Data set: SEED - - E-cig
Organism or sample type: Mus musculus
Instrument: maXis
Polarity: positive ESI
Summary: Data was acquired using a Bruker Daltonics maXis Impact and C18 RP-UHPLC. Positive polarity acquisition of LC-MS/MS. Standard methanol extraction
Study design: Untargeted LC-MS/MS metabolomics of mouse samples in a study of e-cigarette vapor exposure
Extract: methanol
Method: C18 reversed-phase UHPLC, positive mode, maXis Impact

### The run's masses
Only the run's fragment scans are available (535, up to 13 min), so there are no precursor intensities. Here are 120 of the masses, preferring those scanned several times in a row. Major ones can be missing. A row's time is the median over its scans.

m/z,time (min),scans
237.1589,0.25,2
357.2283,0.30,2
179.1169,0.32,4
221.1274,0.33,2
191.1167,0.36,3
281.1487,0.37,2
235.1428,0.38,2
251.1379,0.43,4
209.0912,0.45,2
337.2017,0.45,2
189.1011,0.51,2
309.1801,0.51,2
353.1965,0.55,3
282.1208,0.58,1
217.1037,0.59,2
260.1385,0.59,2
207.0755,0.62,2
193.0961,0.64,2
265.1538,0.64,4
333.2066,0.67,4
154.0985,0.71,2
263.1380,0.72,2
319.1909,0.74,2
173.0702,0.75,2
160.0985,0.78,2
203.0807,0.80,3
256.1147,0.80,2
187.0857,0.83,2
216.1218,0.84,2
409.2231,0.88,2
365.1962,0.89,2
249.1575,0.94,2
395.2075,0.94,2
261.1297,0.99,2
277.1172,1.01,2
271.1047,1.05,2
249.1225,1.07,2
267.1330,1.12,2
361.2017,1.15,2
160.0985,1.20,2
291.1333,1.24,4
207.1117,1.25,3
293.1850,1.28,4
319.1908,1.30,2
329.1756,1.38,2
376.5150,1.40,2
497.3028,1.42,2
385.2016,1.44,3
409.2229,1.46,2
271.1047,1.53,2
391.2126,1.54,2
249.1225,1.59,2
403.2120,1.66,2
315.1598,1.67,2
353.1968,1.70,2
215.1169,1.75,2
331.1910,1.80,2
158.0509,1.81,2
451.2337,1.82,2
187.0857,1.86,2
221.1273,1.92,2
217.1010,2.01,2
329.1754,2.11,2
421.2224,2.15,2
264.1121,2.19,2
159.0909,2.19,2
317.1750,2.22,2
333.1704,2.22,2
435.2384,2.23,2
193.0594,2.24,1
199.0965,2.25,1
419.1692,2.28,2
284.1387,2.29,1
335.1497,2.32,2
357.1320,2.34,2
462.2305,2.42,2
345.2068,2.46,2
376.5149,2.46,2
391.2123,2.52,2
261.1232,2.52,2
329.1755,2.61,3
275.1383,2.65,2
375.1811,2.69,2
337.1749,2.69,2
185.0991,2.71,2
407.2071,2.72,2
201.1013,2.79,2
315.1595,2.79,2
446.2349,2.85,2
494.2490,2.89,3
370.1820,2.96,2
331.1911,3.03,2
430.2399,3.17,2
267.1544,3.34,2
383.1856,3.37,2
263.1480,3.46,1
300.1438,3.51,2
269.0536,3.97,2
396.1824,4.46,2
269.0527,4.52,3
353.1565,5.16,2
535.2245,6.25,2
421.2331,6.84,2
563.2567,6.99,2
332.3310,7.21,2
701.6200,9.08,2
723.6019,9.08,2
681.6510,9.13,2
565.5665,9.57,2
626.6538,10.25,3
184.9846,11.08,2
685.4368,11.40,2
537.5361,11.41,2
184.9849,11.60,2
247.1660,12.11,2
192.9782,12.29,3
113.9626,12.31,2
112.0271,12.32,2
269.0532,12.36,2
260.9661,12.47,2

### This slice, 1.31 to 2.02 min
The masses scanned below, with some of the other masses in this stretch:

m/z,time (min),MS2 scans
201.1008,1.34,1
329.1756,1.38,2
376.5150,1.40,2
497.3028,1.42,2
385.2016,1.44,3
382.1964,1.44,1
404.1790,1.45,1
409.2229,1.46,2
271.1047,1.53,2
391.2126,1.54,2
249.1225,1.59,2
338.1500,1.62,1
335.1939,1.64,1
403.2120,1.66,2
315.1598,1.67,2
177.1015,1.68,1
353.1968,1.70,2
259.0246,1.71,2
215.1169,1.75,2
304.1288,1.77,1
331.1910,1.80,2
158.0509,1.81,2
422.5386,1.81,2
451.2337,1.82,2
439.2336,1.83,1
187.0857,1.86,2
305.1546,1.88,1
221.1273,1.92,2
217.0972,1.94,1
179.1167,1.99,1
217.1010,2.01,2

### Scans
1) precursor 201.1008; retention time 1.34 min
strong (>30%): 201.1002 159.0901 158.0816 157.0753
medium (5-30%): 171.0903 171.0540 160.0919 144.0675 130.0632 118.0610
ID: C12H13N2O+; most likely C12H12N2O as [M+H]+. No structure assigned.
Peak formulas, by exact mass: 201.1002 = C12H13N2O+ (precursor); 171.0540 = C10H7N2O+ (C2H6 lost); 157.0753 = C10H9N2+ (C2H4O lost)

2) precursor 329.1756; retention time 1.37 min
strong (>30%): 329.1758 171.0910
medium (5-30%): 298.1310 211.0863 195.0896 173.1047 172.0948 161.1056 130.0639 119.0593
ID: Probably not a sample metabolite as such: calcium adduct ion, CaC17H27N3O+.

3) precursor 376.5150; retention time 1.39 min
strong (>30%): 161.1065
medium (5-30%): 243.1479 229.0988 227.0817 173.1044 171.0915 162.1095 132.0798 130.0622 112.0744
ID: Formula: undetermined. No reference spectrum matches.

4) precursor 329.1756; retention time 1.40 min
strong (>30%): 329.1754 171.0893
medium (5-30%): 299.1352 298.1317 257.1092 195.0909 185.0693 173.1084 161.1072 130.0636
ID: Probably not a sample metabolite as such: calcium adduct ion, CaC17H27N3O+.

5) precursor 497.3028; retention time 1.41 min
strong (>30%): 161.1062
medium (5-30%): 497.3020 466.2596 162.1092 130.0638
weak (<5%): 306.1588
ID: Formula: undetermined. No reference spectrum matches.

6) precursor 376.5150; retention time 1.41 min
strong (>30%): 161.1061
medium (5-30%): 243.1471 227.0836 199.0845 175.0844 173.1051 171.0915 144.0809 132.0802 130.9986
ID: Formula: undetermined. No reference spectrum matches.

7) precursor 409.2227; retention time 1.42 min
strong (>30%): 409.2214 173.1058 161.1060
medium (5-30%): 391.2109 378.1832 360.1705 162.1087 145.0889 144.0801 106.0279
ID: Neutral losses: H2O to 391.2109. Formula: undetermined. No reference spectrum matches.

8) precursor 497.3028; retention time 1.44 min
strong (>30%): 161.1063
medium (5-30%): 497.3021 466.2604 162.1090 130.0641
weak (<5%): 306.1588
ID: Formula: undetermined. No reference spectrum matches.

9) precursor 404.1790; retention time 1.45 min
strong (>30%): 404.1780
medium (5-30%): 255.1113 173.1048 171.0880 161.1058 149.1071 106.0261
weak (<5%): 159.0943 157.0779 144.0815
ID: Formula: undetermined. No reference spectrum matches.

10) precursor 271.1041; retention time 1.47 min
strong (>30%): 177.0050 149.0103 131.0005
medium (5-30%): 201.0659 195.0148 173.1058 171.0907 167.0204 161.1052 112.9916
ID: Likely metal adduct ion.

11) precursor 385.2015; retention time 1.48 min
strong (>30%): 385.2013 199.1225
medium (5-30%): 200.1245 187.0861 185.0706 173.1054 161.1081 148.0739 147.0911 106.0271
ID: Ion formula probably C21H26FN4O2+.
Peak formulas, by exact mass: 385.2013 = C21H26FN4O2+ (precursor); 199.1225 = C10H16FN2O+; 185.0706 = C8H10FN2O2+; 148.0739 = C9H10NO+; 106.0271 = C6H4NO+

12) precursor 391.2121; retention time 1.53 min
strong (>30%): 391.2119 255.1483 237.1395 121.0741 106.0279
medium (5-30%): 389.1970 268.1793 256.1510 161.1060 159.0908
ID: Formula: undetermined. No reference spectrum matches.

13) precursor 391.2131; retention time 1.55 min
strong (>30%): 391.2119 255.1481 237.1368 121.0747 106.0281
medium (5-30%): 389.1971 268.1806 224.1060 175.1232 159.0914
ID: Low-mass fragments fit 121.0747 C7H9N2+. Formula: undetermined. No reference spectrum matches.

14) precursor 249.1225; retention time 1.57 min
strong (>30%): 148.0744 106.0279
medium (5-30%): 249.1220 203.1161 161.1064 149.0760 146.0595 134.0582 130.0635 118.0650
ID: C13H17N2O3+; most likely C13H16N2O3 as [M+H]+. No structure assigned.
Peak formulas, by exact mass: 249.1220 = C13H17N2O3+ (precursor); 203.1161 = C12H15N2O+ (CH2O2 lost); 148.0744 = C9H10NO+; 146.0595 = C9H8NO+; 134.0582 = C8H8NO+; 118.0650 = C8H8N+; 106.0279 = C6H4NO+

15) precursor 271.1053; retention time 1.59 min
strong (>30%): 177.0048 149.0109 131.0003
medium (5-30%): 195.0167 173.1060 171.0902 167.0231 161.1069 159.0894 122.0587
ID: Elutes with scan 14, and together they fit one molecule, C13H16N2O3, as [M+H]+ there and [M+Na]+ here. Without that clue: Likely metal adduct ion.

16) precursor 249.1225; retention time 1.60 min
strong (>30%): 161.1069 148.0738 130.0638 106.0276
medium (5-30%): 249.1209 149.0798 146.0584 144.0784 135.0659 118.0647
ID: C13H17N2O3+; most likely C13H16N2O3 as [M+H]+. No structure assigned.
Peak formulas, by exact mass: 249.1209 = C13H17N2O3+ (precursor); 148.0738 = C9H10NO+; 146.0584 = C9H8NO+; 135.0659 = C8H9NO+•; 118.0647 = C8H8N+; 106.0276 = C6H4NO+

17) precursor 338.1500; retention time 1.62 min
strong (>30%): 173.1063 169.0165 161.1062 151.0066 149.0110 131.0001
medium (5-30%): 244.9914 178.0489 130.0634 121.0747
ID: Low-mass fragments fit 121.0747 C7H9N2+. Formula: undetermined. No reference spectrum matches.

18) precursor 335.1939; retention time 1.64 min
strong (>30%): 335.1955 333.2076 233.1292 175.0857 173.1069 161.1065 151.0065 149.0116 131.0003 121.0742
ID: Formula: undetermined. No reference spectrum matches.

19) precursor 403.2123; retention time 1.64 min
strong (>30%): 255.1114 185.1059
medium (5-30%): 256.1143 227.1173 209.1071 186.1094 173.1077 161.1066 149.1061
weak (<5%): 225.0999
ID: Low-mass fragments fit 149.1061 C9H13N2+. Formula: undetermined. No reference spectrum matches.

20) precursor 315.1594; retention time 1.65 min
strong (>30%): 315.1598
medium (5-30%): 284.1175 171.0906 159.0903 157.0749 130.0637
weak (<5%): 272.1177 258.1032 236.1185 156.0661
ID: Neutral losses: CH5N to 284.1175. Low-mass fragments fit 157.0749 C10H9N2+. Tentative formulas, best first: C19H24ClN2+ 0.29. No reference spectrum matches.

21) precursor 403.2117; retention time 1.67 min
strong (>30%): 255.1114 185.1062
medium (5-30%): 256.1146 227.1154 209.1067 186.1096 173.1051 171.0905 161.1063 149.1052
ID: Formula: undetermined. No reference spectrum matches.

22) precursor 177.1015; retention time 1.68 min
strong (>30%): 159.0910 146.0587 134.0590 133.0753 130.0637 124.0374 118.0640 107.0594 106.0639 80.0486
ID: C10H13N2O+; most likely C10H12N2O as [M+H]+. No structure assigned.
Peak formulas, by exact mass: 146.0587 = C9H8NO+ (CH5N lost); 134.0590 = C8H8NO+ (C2H5N lost); 133.0753 = C8H9N2+ (C2H4O lost); 118.0640 = C8H8N+ (C2H5NO lost); 107.0594 = C6H7N2+ (C4H6O lost); 106.0639 = C7H8N+ (C3H5NO lost); 80.0486 = C5H6N+ (C5H7NO lost)

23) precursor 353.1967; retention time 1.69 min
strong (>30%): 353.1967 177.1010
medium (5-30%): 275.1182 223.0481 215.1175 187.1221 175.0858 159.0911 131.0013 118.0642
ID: Comes out with scan 22, and together they fit one molecule, C10H12N2O, as [M+H]+ there and [2M+H]+ here. Going by this scan only: Probably not a sample metabolite as such: calcium adduct ion, CaC16H31N3O3+.

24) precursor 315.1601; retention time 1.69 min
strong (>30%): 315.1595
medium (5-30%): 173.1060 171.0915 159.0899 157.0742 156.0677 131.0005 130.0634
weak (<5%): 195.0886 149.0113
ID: Probably not a sample metabolite as such: calcium adduct ion, CaC16H25N3O+.

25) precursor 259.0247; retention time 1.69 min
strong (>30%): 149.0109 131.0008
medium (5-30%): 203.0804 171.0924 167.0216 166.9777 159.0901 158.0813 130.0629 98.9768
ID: Likely metal adduct ion.

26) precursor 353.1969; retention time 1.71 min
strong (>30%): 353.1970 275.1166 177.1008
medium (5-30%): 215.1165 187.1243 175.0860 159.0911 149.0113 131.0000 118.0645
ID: Comes out with scan 22, and together they fit one molecule, C10H12N2O, as [M+H]+ there and [2M+H]+ here. From this scan alone: Probably not a sample metabolite as such: calcium adduct ion, CaC16H31N3O3+.

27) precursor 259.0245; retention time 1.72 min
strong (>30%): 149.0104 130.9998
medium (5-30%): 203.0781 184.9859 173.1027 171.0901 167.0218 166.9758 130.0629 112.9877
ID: Likely metal adduct ion.

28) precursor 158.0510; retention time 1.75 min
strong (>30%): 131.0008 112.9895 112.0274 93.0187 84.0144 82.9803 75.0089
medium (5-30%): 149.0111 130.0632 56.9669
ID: Formula: undetermined. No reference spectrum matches.

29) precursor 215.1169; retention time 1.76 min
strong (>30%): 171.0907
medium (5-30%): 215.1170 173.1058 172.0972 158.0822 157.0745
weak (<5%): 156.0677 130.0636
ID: C13H15N2O+; most likely C13H14N2O as [M+H]+. No structure assigned.
Peak formulas, by exact mass: 215.1170 = C13H15N2O+ (precursor); 172.0972 = C11H12N2+•; 158.0822 = C10H10N2+•; 157.0745 = C10H9N2+ (C3H6O lost)

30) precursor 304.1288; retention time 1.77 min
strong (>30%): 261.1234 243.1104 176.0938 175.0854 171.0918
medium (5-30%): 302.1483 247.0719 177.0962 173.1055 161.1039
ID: Neutral losses: HNCO to 261.1234. Formula: undetermined. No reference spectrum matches.

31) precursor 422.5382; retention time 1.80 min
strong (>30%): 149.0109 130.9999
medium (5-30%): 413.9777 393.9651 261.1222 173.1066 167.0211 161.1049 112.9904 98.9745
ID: Formula: undetermined. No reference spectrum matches.

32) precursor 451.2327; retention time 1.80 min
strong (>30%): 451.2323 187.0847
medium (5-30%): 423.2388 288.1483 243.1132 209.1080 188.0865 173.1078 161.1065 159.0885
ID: Formula: undetermined. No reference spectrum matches.

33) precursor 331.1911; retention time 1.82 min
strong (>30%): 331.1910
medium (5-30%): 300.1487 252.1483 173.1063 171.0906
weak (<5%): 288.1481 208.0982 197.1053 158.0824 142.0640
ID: Probably not a sample metabolite as such: calcium adduct ion, CaC17H29N3O+.

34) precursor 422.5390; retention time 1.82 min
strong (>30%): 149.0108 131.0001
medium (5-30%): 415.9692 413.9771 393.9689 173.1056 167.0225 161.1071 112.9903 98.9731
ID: Formula: undetermined. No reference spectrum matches.

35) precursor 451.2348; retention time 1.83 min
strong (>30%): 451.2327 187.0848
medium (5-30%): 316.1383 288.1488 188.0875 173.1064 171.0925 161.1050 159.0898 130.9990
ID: Formula: undetermined. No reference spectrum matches.

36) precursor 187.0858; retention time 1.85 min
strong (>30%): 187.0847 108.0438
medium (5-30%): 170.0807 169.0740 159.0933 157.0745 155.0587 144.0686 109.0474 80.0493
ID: C11H11N2O+; most likely C11H10N2O as [M+H]+. No structure assigned.
Ranked candidates for C11H10N2O [M+H]+: dipyridin-3-ylmethanol, OC(c1cccnc1)c1cccnc1: 0.18; pyridin-3-yl(pyridin-4-yl)methanol, OC(c1ccncc1)c1cccnc1: 0.06; none of these: 0.76
Peak formulas, by exact mass: 187.0847 = C11H11N2O+ (precursor); 169.0740 = C11H9N2+ (H2O lost); 157.0745 = C10H9N2+ (CH2O lost); 155.0587 = C10H7N2+ (CH4O lost); 108.0438 = C6H6NO+ (C5H5N lost); 80.0493 = C5H6N+

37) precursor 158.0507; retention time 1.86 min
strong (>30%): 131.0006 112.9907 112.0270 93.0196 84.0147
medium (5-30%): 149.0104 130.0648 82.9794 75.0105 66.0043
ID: Formula: undetermined. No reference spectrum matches.

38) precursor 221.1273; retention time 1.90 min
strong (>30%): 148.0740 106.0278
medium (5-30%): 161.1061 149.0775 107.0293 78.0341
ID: Ion formula probably C12H17N2O2+. The call may need more than this one scan.
Ranked candidates for C12H16N2O2 [M+H]+: N-(2-acetamido-4,5-dimethylphenyl)acetamide, CC(=O)Nc1cc(C)c(C)cc1NC(C)=O: 0.25; none of these: 0.75
Peak formulas, by exact mass: 148.0740 = C9H10NO+ (C3H7NO lost); 106.0278 = C6H4NO+; 78.0341 = C5H4N+

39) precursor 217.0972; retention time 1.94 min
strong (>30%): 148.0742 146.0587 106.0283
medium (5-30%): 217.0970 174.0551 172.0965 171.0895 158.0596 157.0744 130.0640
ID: Low-mass fragments fit 157.0744 C10H9N2+. Tentative formulas, best first: C9H14FN2O3+ 0.19. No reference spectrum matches.

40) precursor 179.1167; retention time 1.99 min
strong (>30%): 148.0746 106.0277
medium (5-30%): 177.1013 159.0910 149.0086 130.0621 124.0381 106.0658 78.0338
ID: Composition C10H15N2O+; not identified further.
Peak formulas, by exact mass: 148.0746 = C9H10NO+ (CH5N lost); 106.0277 = C6H4NO+ (C4H11N lost); 78.0338 = C5H4N+

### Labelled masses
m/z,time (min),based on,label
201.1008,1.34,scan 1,probably C12H12N2O [M+H]+
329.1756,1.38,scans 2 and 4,probably a calcium adduct ion
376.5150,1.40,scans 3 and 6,unknown
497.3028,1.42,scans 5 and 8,unknown
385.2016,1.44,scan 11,tentatively C21H26FN4O2+
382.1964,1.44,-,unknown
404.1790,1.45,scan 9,unknown
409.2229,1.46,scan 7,unknown
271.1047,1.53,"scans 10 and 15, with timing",probably [M+Na]+ of the molecule that gives 249.1225 (C13H16N2O3)
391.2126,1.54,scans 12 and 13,unknown
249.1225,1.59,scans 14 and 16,probably C13H16N2O3 [M+H]+
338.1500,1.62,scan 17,unknown
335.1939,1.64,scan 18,unknown
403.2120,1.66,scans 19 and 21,unknown
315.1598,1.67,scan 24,probably a calcium adduct ion
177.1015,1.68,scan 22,probably C10H12N2O [M+H]+
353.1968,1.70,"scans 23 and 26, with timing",probably [2M+H]+ of the molecule that gives 177.1015 (C10H12N2O)
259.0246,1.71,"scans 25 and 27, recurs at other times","probably a metal adduct ion (perhaps background, or a peak's tail)"
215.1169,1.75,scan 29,probably C13H14N2O [M+H]+
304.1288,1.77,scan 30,unknown
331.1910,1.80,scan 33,probably a calcium adduct ion
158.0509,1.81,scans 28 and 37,unknown
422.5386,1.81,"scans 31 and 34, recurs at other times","unknown (perhaps background, or a peak's tail)"
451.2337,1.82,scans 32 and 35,unknown
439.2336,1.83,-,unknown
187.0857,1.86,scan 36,probably C11H10N2O [M+H]+
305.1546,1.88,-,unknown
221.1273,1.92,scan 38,tentatively C12H17N2O2+
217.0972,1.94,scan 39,unknown
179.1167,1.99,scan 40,C10H15N2O+
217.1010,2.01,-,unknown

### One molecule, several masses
- At 1.59 min, 2 masses probably come from one molecule, C13H16N2O3: 249.1225 [M+H]+ and 271.1047 [M+Na]+.
- At 1.68 min, 2 masses probably come from one molecule, C10H12N2O: 177.1015 [M+H]+ and 353.1968 [2M+H]+.